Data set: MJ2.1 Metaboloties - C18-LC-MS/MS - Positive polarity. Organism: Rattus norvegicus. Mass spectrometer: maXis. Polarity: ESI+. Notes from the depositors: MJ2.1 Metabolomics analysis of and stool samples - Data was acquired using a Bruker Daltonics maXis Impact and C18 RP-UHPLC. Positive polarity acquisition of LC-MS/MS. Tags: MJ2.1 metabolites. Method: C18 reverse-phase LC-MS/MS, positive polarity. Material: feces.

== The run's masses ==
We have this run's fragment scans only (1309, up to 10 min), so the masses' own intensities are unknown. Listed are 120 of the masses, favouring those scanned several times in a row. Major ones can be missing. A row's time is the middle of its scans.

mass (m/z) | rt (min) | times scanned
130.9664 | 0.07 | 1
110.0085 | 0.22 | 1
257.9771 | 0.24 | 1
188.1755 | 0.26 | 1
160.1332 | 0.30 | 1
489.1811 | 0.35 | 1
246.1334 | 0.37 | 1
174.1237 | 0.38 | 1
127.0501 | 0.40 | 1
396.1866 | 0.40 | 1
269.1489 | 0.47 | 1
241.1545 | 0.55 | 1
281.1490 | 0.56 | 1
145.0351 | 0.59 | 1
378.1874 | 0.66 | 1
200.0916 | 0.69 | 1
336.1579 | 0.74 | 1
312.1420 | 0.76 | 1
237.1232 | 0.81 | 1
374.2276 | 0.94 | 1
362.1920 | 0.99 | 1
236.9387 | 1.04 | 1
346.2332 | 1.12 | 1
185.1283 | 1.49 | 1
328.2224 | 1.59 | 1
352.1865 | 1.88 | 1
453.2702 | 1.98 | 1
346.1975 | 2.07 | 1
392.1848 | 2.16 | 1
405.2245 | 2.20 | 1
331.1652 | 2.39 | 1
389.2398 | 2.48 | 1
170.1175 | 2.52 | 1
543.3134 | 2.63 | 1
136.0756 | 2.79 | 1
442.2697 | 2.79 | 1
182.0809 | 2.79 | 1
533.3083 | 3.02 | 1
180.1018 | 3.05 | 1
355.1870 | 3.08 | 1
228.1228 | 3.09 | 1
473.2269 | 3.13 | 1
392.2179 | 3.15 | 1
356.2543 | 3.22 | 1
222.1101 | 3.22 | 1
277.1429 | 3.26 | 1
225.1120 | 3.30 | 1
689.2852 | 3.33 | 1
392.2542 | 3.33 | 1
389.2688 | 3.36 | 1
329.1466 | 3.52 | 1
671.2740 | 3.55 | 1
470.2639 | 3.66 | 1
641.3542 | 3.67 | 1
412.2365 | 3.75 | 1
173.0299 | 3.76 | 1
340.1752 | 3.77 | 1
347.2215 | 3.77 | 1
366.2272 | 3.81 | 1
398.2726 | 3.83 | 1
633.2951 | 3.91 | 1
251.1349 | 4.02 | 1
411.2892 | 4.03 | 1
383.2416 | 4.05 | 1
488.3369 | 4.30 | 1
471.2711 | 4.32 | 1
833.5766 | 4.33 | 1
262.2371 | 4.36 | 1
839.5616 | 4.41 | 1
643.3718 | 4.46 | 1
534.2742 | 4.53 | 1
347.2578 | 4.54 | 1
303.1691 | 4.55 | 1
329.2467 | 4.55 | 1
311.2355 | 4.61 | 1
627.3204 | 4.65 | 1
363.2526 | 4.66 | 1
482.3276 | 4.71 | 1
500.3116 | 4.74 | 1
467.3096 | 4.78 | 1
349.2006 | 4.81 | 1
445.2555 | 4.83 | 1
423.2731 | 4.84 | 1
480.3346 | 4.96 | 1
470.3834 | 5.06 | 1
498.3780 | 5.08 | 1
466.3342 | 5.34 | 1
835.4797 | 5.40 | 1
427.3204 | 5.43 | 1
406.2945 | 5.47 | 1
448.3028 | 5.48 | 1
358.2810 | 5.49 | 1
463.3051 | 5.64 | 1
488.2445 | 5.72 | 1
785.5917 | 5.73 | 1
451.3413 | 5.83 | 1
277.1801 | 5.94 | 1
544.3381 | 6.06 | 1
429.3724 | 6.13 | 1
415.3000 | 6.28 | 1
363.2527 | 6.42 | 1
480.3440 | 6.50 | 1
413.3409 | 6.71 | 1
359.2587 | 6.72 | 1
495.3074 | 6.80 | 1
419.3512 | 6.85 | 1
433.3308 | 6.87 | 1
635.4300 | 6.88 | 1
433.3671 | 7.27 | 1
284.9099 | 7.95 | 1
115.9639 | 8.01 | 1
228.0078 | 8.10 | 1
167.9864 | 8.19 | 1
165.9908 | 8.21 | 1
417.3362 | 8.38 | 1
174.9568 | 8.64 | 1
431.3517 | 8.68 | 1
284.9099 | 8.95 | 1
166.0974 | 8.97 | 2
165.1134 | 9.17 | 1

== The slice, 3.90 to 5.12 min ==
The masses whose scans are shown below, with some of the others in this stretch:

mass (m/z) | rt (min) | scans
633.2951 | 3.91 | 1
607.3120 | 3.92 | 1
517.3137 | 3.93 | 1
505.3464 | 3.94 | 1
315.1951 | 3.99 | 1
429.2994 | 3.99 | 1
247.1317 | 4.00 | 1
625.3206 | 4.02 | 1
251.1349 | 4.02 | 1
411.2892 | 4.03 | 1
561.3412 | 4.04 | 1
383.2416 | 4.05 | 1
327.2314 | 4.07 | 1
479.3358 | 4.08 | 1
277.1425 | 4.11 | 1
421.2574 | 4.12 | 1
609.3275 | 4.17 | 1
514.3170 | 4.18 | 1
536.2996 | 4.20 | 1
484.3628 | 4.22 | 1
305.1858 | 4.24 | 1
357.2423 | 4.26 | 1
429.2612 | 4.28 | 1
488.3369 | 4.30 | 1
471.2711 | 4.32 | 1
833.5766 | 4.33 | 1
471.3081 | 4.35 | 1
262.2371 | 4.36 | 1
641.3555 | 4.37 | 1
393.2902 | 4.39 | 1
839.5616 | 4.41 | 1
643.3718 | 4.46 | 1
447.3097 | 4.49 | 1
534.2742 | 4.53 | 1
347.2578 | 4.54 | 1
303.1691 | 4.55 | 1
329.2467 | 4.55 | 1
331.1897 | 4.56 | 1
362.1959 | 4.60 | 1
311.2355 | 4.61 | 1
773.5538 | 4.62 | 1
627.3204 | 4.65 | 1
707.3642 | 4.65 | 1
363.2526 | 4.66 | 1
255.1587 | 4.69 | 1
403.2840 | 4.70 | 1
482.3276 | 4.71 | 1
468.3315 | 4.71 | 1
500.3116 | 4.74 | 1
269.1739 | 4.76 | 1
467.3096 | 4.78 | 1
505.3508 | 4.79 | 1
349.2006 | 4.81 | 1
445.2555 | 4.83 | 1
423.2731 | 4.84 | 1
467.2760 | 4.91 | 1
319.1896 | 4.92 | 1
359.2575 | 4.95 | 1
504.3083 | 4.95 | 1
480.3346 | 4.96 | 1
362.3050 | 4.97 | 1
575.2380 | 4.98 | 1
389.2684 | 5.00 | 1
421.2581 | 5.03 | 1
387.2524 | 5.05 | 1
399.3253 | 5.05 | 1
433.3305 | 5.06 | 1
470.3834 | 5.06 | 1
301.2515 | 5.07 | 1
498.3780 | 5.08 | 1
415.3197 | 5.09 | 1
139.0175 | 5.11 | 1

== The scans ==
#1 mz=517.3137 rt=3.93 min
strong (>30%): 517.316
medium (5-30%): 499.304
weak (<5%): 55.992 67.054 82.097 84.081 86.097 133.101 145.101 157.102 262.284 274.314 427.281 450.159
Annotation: Mass differences fit H2O to 499.304. Small ions: 157.102 C12H13+, 145.101 C11H13+, 133.101 C10H13+, 86.097 C5H12N+, 84.081 C5H10N+, 67.054 C5H7+. Often a marker: 86.097 (leucine or isoleucine immonium), 84.081 (lysine or pipecolate immonium); isomers are possible. Ranked ion formulas (unconfirmed): C25H45N2O9+, score 0.12. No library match.

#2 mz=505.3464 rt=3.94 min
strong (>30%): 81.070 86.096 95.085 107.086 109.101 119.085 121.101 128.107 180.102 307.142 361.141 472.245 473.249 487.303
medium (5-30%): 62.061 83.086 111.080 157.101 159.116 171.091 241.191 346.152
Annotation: Ion formula probably C29H49N2O3S+. (p = 0.56).
Fragment ions:
  241.191 = C13H25N2O2+
  180.102 = C10H14NO2+
  171.091 = C11H11N2+
  159.116 = C12H15+
  157.101 = C12H13+
  128.107 = C7H14NO+
  121.101 = C9H13+
  119.085 = C9H11+
  111.080 = C7H11O+
  109.101 = C8H13+
  107.086 = C8H11+
  95.085 = C7H11+
  86.096 = C5H12N+
  83.086 = C6H11+
  81.070 = C6H9+
  62.061 = C2H8NO+

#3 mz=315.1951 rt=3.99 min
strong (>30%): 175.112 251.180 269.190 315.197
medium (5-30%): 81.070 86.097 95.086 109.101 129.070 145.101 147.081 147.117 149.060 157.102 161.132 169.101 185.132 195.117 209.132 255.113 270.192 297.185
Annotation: Mass differences fit H2O to 297.185, CH2O2 to 269.190, CH2O2 + H2O to 251.180. Small ions: 169.101 C13H13+, 161.132 C12H17+, 157.102 C12H13+, 147.117 C11H15+, 145.101 C11H13+, 129.070 C10H9+, 109.101 C8H13+, 95.086 C7H11+, 86.097 C5H12N+, 81.070 C6H9+. No confident formula. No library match.

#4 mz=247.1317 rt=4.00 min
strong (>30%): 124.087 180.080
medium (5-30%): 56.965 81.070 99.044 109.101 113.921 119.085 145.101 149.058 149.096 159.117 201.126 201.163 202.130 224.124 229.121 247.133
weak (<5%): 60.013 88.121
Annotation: The ion is C15H19O3+. This scan alone may not settle the call.

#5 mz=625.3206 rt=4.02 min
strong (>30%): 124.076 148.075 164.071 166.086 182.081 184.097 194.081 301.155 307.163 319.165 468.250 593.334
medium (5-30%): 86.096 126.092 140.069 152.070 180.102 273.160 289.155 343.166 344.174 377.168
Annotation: Ion C33H45N4O8+, likely [M+H]+ of C33H44N4O8; structure open. (p = 0.73).
Fragment ions:
  468.250 = C26H34N3O5+ (loss of C7H11NO3)
  377.168 = C14H25N4O8+
  344.174 = C19H24N2O4+•
  343.166 = C19H23N2O4+
  319.165 = C17H23N2O4+
  301.155 = C17H21N2O3+
  289.155 = C16H21N2O3+
  273.160 = C16H21N2O2+
  194.081 = C10H12NO3+
  184.097 = C9H14NO3+
  182.081 = C9H12NO3+
  180.102 = C10H14NO2+
  166.086 = C9H12NO2+
  164.071 = C9H10NO2+
  152.070 = C8H10NO2+
  148.075 = C9H10NO+
  140.069 = C5H8N4O+•
  126.092 = C7H12NO+
  124.076 = C7H10NO+
  86.096 = C5H12N+

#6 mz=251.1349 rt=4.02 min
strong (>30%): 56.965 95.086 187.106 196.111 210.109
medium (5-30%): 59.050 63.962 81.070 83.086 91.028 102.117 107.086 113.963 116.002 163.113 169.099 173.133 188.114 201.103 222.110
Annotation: Small ions: 173.133 C13H17+, 107.086 C8H11+, 95.086 C7H11+, 83.086 C6H11+, 81.070 C6H9+. No confident formula. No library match.

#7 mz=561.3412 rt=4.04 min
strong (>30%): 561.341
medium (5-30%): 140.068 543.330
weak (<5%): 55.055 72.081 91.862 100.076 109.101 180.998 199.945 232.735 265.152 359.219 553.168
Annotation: Mass differences fit H2O to 543.330. Small ions: 109.101 C8H13+, 72.081 C4H10N+, 55.055 C4H7+. No confident formula. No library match.

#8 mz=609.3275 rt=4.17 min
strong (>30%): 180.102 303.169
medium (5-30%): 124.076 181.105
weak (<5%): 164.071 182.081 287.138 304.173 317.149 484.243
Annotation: Ion C33H45N4O7+, likely [M+H]+ of C33H44N4O7; structure open. (p = 0.87). Class: Tetrapyrroles and derivatives.
Fragment ions:
  484.243 = C26H34N3O6+ (loss of C7H11NO)
  303.169 = C17H23N2O3+
  180.102 = C10H14NO2+
  124.076 = C7H10NO+

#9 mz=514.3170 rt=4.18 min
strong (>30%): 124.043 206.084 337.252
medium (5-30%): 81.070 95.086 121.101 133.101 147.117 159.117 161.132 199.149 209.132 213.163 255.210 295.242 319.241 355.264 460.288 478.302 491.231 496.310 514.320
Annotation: [M+H]+ of C27H47NO6S; a weak lead is CC(CCC(=O)NCCS(C)(=O)=O)C1CCC2C3C(O)CC4CC(O)CCC4(C)C3CC(O)C12C or something close to it. (p = 0.51). Class: Steroids and steroid derivatives.
Fragment ions:
  514.320 = C27H48NO6S+ precursor
  496.310 = C27H46NO5S+ (loss of H2O)
  460.288 = C27H42NO3S+ (loss of 3 H2O)
  355.264 = C24H35O2+
  337.252 = C24H33O+
  319.241 = C24H31+
  255.210 = C19H27+
  213.163 = C16H21+
  209.132 = C16H17+
  206.084 = C8H16NO3S+
  199.149 = C15H19+
  161.132 = C12H17+
  159.117 = C12H15+
  147.117 = C11H15+
  133.101 = C10H13+
  124.043 = C3H10NO2S+
  121.101 = C9H13+
  95.086 = C7H11+
  81.070 = C6H9+
Possible structures for C27H47NO6S [M+H]+ (probability):
  CC(CCC(=O)NCCS(C)(=O)=O)C1CCC2C3C(O)CC4CC(O)CCC4(C)C3CC(O)C12C, p=0.25
  CC(CCC(=O)NCCS(C)(=O)=O)C1CCC2C3C(O)C(O)C4CC(O)CCC4(C)C3CCC12C (in silico), p=0.06
  other, p=0.69

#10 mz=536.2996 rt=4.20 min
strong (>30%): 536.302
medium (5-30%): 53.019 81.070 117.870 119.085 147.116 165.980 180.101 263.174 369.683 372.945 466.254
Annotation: Elutes with scan 9, and the two masses fit one molecule, C27H47NO6S, as [M+H]+ there and [M+Na]+ here. The ion is then C27H47NNaO6S+.
Fragment ions:
  536.302 = C27H47NNaO6S+ precursor
  180.101 = C10H14NO2+
  165.980 = C3H4NO5S+
  147.116 = C11H15+
  119.085 = C9H11+
  81.070 = C6H9+

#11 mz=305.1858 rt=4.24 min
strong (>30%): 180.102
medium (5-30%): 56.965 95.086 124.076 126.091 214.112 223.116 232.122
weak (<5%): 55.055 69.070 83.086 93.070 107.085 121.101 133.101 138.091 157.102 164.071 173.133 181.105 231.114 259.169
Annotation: Ion formula probably C17H25N2O3+. May be an in-source fragment. (p = 0.89).
Fragment ions:
  180.102 = C10H14NO2+ (loss of C7H11NO)
  138.091 = C8H12NO+ (loss of C9H13NO2)
  126.091 = C7H12NO+ (loss of C10H13NO2)
  124.076 = C7H10NO+ (loss of C10H15NO2)
  95.086 = C7H11+
  93.070 = C7H9+
  83.086 = C6H11+

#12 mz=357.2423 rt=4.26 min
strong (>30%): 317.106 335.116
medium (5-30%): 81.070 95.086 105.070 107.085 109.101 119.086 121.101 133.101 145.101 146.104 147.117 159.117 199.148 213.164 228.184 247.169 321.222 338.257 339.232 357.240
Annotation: Ion formula probably C23H33O3+. Another ion of the same compound would help confirm this.

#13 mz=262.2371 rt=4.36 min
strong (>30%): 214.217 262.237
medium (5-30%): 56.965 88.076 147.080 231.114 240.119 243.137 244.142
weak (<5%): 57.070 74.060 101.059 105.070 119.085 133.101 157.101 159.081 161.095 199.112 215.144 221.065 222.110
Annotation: The ion is C14H32NO3+. This scan alone may not settle the call.

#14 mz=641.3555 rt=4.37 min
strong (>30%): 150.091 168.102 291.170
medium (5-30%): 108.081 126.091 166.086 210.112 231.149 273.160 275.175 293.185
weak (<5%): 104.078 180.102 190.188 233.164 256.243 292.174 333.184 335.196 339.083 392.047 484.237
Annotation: Small ions: 150.091 C9H12NO+, 108.081 C7H10N+. No confident formula. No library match.

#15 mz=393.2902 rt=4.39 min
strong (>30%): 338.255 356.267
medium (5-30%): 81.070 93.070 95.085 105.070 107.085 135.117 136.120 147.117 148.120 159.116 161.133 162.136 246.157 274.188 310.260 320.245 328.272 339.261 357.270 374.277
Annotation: Small ions: 161.133 C12H17+, 159.116 C12H15+, 147.117 C11H15+, 135.117 C10H15+, 107.085 C8H11+, 105.070 C8H9+, 95.085 C7H11+, 93.070 C7H9+, 81.070 C6H9+. No confident formula. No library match.

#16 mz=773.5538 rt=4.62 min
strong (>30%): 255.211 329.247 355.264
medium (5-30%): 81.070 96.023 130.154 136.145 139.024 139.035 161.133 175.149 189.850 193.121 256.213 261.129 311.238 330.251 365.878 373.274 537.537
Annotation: Small ions: 161.133 C12H17+, 81.070 C6H9+. No confident formula. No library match.

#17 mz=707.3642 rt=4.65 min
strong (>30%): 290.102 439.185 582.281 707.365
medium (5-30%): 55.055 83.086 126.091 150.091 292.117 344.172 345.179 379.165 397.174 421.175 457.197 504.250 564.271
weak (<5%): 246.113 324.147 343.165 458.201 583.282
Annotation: Small ions: 126.091 C7H12NO+, 83.086 C6H11+, 55.055 C4H7+. No confident formula. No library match.

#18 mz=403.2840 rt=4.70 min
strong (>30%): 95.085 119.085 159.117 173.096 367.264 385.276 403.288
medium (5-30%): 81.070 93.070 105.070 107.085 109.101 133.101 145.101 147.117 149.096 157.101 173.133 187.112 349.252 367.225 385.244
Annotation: The ion is C25H39O4+. (p = 1.00). Class: Steroids and steroid derivatives.
Fragment ions:
  403.288 = C25H39O4+ precursor
  367.264 = C25H35O2+ (loss of 2 H2O)
  349.252 = C25H33O+ (loss of 3 H2O)
  187.112 = C13H15O+
  173.133 = C13H17+
  173.096 = C12H13O+
  159.117 = C12H15+
  157.101 = C12H13+
  149.096 = C10H13O+
  147.117 = C11H15+
  145.101 = C11H13+
  133.101 = C10H13+
  119.085 = C9H11+
  109.101 = C8H13+
  107.085 = C8H11+
  105.070 = C8H9+
  95.085 = C7H11+
  93.070 = C7H9+
  81.070 = C6H9+

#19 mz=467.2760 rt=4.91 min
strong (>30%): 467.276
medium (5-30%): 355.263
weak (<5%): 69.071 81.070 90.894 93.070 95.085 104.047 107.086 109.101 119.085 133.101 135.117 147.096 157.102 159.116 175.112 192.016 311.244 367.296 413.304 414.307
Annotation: Ion formula probably C27H40NaO5+. Another ion of the same compound would help confirm this. (p = 0.89).
Fragment ions:
  467.276 = C27H40NaO5+ precursor
  367.296 = C24H40NaO+ (loss of C3O4)
  355.263 = C24H35O2+ (loss of C3H5NaO3)
  175.112 = C12H15O+
  159.116 = C12H15+
  157.102 = C12H13+
  135.117 = C10H15+
  133.101 = C10H13+
  119.085 = C9H11+
  109.101 = C8H13+
  107.086 = C8H11+
  95.085 = C7H11+
  93.070 = C7H9+
  81.070 = C6H9+
  69.071 = C5H9+

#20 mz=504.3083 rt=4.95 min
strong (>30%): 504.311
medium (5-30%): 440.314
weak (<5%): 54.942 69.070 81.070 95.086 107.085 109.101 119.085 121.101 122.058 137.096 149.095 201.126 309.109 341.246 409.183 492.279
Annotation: Ion formula probably C27H47NNaO4S+. Another ion of the same compound would help confirm this. (p = 0.56).
Fragment ions:
  504.311 = C27H47NNaO4S+ precursor
  440.314 = C26H43NNaO3+ (loss of CH4OS)
  341.246 = C21H34NaO2+ (loss of C6H13NO2S)
  201.126 = C12H18NaO+
  149.095 = C10H13O+
  137.096 = C9H13O+
  122.058 = C5H9NNaO+
  121.101 = C9H13+
  119.085 = C9H11+
  109.101 = C8H13+
  107.085 = C8H11+
  95.086 = C7H11+
  81.070 = C6H9+
  69.070 = C5H9+

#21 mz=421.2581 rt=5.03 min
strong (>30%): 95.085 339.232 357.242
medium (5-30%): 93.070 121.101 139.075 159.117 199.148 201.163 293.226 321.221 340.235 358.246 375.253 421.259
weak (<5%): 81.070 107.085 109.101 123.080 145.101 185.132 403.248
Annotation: The ion is C24H37O6+. (p = 1.00). Class: Steroids and steroid derivatives.
Fragment ions:
  421.259 = C24H37O6+ precursor
  403.248 = C24H35O5+ (loss of H2O)
  375.253 = C23H35O4+ (loss of CH2O2)
  357.242 = C23H33O3+ (loss of CH2O2 + H2O)
  339.232 = C23H31O2+
  321.221 = C23H29O+
  293.226 = C22H29+
  201.163 = C15H21+
  199.148 = C15H19+
  159.117 = C12H15+
  145.101 = C11H13+
  139.075 = C8H11O2+
  121.101 = C9H13+
  107.085 = C8H11+
  95.085 = C7H11+
  93.070 = C7H9+

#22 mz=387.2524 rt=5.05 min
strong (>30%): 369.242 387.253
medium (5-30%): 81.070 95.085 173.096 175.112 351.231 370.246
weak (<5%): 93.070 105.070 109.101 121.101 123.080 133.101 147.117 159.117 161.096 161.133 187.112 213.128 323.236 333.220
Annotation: Level 3: related to the [M+H-H2O]+ ion of 12-Ketolithocholic acid, CC(CCC(=O)O)C1CCC2C3CCC4CC(O)CCC4(C)C3CC(=O)C12C, with +O -H2 (+13.9793 Da). (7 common, 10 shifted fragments) That gives C24H35O4+. The formula is firmer than the structure.
Fragment ions:
  387.253 = C24H35O4+ precursor
  369.242 = C24H33O3+ (loss of H2O)
  351.231 = C24H31O2+ (loss of 2 H2O)
  333.220 = C24H29O+ (loss of 3 H2O)
  323.236 = C23H31O+ (loss of CH2O2 + H2O)
  213.128 = C15H17O+ (loss of C9H18O3)
  187.112 = C13H15O+
  175.112 = C12H15O+
  173.096 = C12H13O+
  161.133 = C12H17+
  161.096 = C11H13O+
  159.117 = C12H15+
  147.117 = C11H15+
  133.101 = C10H13+
  123.080 = C8H11O+
  121.101 = C9H13+
  109.101 = C8H13+
  95.085 = C7H11+
  81.070 = C6H9+

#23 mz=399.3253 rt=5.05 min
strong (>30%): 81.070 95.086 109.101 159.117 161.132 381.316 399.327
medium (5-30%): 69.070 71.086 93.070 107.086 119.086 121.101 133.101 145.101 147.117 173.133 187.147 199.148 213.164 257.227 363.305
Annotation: The ion is C27H43O2+. (p = 1.00). Class: Steroids and steroid derivatives.
Fragment ions:
  399.327 = C27H43O2+ precursor
  381.316 = C27H41O+ (loss of H2O)
  363.305 = C27H39+ (loss of 2 H2O)
  257.227 = C19H29+ (loss of C8H14O2)
  213.164 = C16H21+ (loss of C11H22O2)
  199.148 = C15H19+
  187.147 = C14H19+
  173.133 = C13H17+
  161.132 = C12H17+
  159.117 = C12H15+
  147.117 = C11H15+
  145.101 = C11H13+
  133.101 = C10H13+
  121.101 = C9H13+
  119.086 = C9H11+
  109.101 = C8H13+
  107.086 = C8H11+
  95.086 = C7H11+
  93.070 = C7H9+
  81.070 = C6H9+
  71.086 = C5H11+
  69.070 = C5H9+

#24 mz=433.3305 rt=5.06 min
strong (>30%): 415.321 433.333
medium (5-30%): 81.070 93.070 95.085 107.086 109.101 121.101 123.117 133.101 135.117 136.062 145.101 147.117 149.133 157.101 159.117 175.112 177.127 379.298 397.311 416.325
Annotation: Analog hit: Deoxycholic acid | CC(CCC(=O)O)C1CCC2C3CCC4CC(O)CCC4(C)C3CC(O)C12C | [M+H-H2O]+ | delta +58.0419 | +C3H6O. 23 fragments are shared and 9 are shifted. Ion formula C27H45O4+. The scaffold is a hypothesis.
Fragment ions:
  433.333 = C27H45O4+ precursor
  415.321 = C27H43O3+ (loss of H2O)
  397.311 = C27H41O2+ (loss of 2 H2O)
  379.298 = C27H39O+ (loss of 3 H2O)
  177.127 = C12H17O+
  159.117 = C12H15+
  157.101 = C12H13+
  149.133 = C11H17+
  147.117 = C11H15+
  145.101 = C11H13+
  135.117 = C10H15+
  133.101 = C10H13+
  123.117 = C9H15+
  121.101 = C9H13+
  109.101 = C8H13+
  107.086 = C8H11+
  95.085 = C7H11+
  93.070 = C7H9+
  81.070 = C6H9+

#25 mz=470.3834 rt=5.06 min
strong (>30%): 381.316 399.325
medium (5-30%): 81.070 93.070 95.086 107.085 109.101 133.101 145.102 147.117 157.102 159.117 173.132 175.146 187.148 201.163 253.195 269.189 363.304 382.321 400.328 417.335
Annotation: Ion C27H52NO5+, likely [M+NH4]+ of C27H48O5; structure open. (p = 0.96). Class: Steroids and steroid derivatives.
Fragment ions:
  417.335 = C27H45O3+ (loss of 2 H2O + NH3)
  399.325 = C27H43O2+
  381.316 = C27H41O+
  253.195 = C19H25+
  187.148 = C14H19+
  173.132 = C13H17+
  159.117 = C12H15+
  157.102 = C12H13+
  147.117 = C11H15+
  145.102 = C11H13+
  133.101 = C10H13+
  109.101 = C8H13+
  107.085 = C8H11+
  95.086 = C7H11+
  93.070 = C7H9+
  81.070 = C6H9+
Possible structures for C27H48O5 [M+NH4]+ (probability):
  5beta-Bufol, CC(CCCC(C)(O)CO)C1CCC2C3C(O)CC4CC(O)CCC4(C)C3CC(O)C12C, p=0.14
  5b-Cholestane-3a,7a,12a,24,25-pentol, CC(CCC(O)C(C)(C)O)C1CCC2C3C(O)CC4CC(O)CCC4(C)C3CC(O)C12C, p=0.08
  5b-Cholestane-3a,7a,12a,23R,25-pentol, CC(CC(O)CC(C)(C)O)C1CCC2C3C(O)CC4CC(O)CCC4(C)C3CC(O)C12C, p=0.05
  5beta-cholestane-3alpha,7alpha,12alpha,24,26-pentol, CC(CO)C(O)CCC(C)C1CCC2C3C(O)CC4CC(O)CCC4(C)C3CC(O)C12C, p=0.04
  other, p=0.69

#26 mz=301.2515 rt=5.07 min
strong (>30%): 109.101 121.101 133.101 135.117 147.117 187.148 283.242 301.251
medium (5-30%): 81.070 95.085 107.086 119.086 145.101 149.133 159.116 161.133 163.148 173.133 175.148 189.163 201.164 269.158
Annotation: The ion is C21H33O+. (p = 1.00). Class: Steroids and steroid derivatives.
Fragment ions:
  301.251 = C21H33O+ precursor
  283.242 = C21H31+ (loss of H2O)
  201.164 = C15H21+ (loss of C6H12O)
  189.163 = C14H21+ (loss of C7H12O)
  187.148 = C14H19+ (loss of C7H14O)
  175.148 = C13H19+ (loss of C8H14O)
  173.133 = C13H17+ (loss of C8H16O)
  163.148 = C12H19+ (loss of C9H14O)
  161.133 = C12H17+ (loss of C9H16O)
  159.116 = C12H15+ (loss of C9H18O)
  149.133 = C11H17+ (loss of C10H16O)
  147.117 = C11H15+ (loss of C10H18O)
  145.101 = C11H13+ (loss of C10H20O)
  135.117 = C10H15+ (loss of C11H18O)
  133.101 = C10H13+ (loss of C11H20O)
  121.101 = C9H13+ (loss of C12H20O)
  119.086 = C9H11+ (loss of C12H22O)
  109.101 = C8H13+ (loss of C13H20O)
  107.086 = C8H11+ (loss of C13H22O)
  95.085 = C7H11+
  81.070 = C6H9+

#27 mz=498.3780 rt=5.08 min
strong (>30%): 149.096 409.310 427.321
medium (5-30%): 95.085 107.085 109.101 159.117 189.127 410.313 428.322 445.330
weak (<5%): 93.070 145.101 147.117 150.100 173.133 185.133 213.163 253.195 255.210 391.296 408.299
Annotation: Ion C28H52NO6+, likely [M+NH4]+ of C28H48O6; structure open. (p = 0.97). Class: Steroids and steroid derivatives.
Fragment ions:
  445.330 = C28H45O4+ (loss of 2 H2O + NH3)
  427.321 = C28H43O3+
  409.310 = C28H41O2+
  255.210 = C19H27+
  253.195 = C19H25+
  213.163 = C16H21+
  189.127 = C13H17O+
  185.133 = C14H17+
  159.117 = C12H15+
  149.096 = C10H13O+
  147.117 = C11H15+
  145.101 = C11H13+
  109.101 = C8H13+
  107.085 = C8H11+
  95.085 = C7H11+
Possible structures for C28H48O6 [M+NH4]+ (probability):
  CC(C)C(CCC(C)C1CCC2C3C(O)CC4CC(O)C(O)CC4(C)C3CC(O)C12C)C(=O)O, p=0.06
  CC(CCC(C)(O)C(C)C(=O)O)C1CCC2C3C(O)CC4CC(O)CCC4(C)C3CC(O)C12C, p=0.04
  other, p=0.90

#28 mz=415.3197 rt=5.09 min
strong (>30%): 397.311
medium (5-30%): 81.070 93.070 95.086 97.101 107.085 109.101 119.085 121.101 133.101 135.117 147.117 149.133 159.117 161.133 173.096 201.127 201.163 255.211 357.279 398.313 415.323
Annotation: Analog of 3-hydroxy-5-cholestenoic acid (CC(CCCC(C)C1CCC2C3CC=C4CC(O)CCC4(C)C3CCC12C)C(=O)O); mass difference -2.0157, -H2. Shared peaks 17, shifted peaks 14. Formula C27H42O3, [M+H]+. The formula is firmer than the structure.
Fragment ions:
  415.323 = C27H43O3+ precursor
  397.311 = C27H41O2+ (loss of H2O)
  255.211 = C19H27+ (loss of C8H16O3)
  201.163 = C15H21+
  161.133 = C12H17+
  159.117 = C12H15+
  149.133 = C11H17+
  147.117 = C11H15+
  135.117 = C10H15+
  133.101 = C10H13+
  121.101 = C9H13+
  119.085 = C9H11+
  109.101 = C8H13+
  107.085 = C8H11+
  97.101 = C7H13+
  95.086 = C7H11+
  93.070 = C7H9+
  81.070 = C6H9+

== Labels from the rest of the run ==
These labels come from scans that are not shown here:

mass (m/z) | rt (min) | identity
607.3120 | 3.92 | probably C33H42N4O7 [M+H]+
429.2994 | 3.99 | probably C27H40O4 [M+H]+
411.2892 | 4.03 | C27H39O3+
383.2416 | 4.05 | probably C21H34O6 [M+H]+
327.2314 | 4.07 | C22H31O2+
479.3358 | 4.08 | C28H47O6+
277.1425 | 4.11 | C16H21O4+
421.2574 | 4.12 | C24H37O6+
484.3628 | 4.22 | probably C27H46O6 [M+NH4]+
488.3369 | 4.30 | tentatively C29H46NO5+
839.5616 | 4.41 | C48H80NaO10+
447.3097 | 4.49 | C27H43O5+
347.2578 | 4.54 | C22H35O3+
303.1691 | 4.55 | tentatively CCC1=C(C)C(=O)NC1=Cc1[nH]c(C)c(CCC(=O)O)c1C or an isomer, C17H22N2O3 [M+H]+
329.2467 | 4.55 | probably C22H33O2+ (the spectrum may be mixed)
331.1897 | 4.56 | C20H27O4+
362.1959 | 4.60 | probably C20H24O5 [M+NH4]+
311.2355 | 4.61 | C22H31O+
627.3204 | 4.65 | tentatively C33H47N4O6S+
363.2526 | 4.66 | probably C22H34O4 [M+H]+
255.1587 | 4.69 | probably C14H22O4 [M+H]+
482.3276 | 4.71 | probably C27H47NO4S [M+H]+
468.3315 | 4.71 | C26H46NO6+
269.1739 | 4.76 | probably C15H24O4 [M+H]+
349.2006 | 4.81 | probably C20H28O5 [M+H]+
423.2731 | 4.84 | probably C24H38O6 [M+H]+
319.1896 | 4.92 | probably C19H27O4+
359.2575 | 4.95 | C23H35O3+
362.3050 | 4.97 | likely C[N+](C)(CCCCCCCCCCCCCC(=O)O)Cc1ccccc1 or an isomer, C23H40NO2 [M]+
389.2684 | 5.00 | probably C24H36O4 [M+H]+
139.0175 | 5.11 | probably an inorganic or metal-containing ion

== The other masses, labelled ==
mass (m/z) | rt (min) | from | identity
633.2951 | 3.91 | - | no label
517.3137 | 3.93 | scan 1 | no label
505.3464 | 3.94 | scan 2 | tentatively C29H49N2O3S+
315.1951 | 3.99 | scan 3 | no label
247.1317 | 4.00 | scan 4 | probably C15H19O3+
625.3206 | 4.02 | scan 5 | probably C33H44N4O8 [M+H]+
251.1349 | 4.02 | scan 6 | no label
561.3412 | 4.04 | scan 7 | no label
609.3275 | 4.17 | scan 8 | probably C33H44N4O7 [M+H]+
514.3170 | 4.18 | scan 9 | tentatively CC(CCC(=O)NCCS(C)(=O)=O)C1CCC2C3C(O)CC4CC(O)CCC4(C)C3CC(O)C12C or an isomer, C27H47NO6S [M+H]+
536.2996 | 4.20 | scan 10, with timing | probably [M+Na]+ of the molecule that gives 514.3170 (C27H47NO6S)
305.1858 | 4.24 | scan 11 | tentatively C17H25N2O3+
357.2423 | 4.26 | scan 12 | tentatively C23H33O3+
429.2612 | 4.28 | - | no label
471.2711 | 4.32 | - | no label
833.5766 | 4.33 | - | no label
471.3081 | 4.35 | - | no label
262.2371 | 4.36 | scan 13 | probably C14H32NO3+
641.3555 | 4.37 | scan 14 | no label
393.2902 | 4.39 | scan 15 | no label
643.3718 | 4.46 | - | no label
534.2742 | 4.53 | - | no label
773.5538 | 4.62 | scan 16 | no label
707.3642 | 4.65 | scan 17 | no label
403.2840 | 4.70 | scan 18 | C25H39O4+
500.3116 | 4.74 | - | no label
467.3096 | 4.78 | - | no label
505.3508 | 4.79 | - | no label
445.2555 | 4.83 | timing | probably [M+Na]+ of the molecule that gives 423.2731 (C24H38O6)
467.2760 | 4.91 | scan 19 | tentatively C27H40NaO5+
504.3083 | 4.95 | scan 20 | tentatively C27H47NNaO4S+
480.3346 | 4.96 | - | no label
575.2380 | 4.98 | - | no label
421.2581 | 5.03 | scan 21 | C24H37O6+
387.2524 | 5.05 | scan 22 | C24H35O4+
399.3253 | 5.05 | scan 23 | C27H43O2+
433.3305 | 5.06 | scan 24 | C27H45O4+
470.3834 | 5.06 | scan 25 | probably C27H48O5 [M+NH4]+
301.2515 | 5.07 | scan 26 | C21H33O+
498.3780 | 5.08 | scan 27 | probably C28H48O6 [M+NH4]+
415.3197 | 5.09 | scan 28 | probably C27H42O3 [M+H]+

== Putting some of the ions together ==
- At 4.18 min, 2 masses probably come from one molecule, tentatively CC(CCC(=O)NCCS(C)(=O)=O)C1CCC2C3C(O)CC4CC(O)CCC4(C)C3CC(O)C12C or an isomer (C27H47NO6S): 514.3170 [M+H]+ and 536.2996 [M+Na]+.
- At 4.84 min, 2 masses probably come from one molecule, C24H38O6: 423.2731 [M+H]+ and 445.2555 [M+Na]+.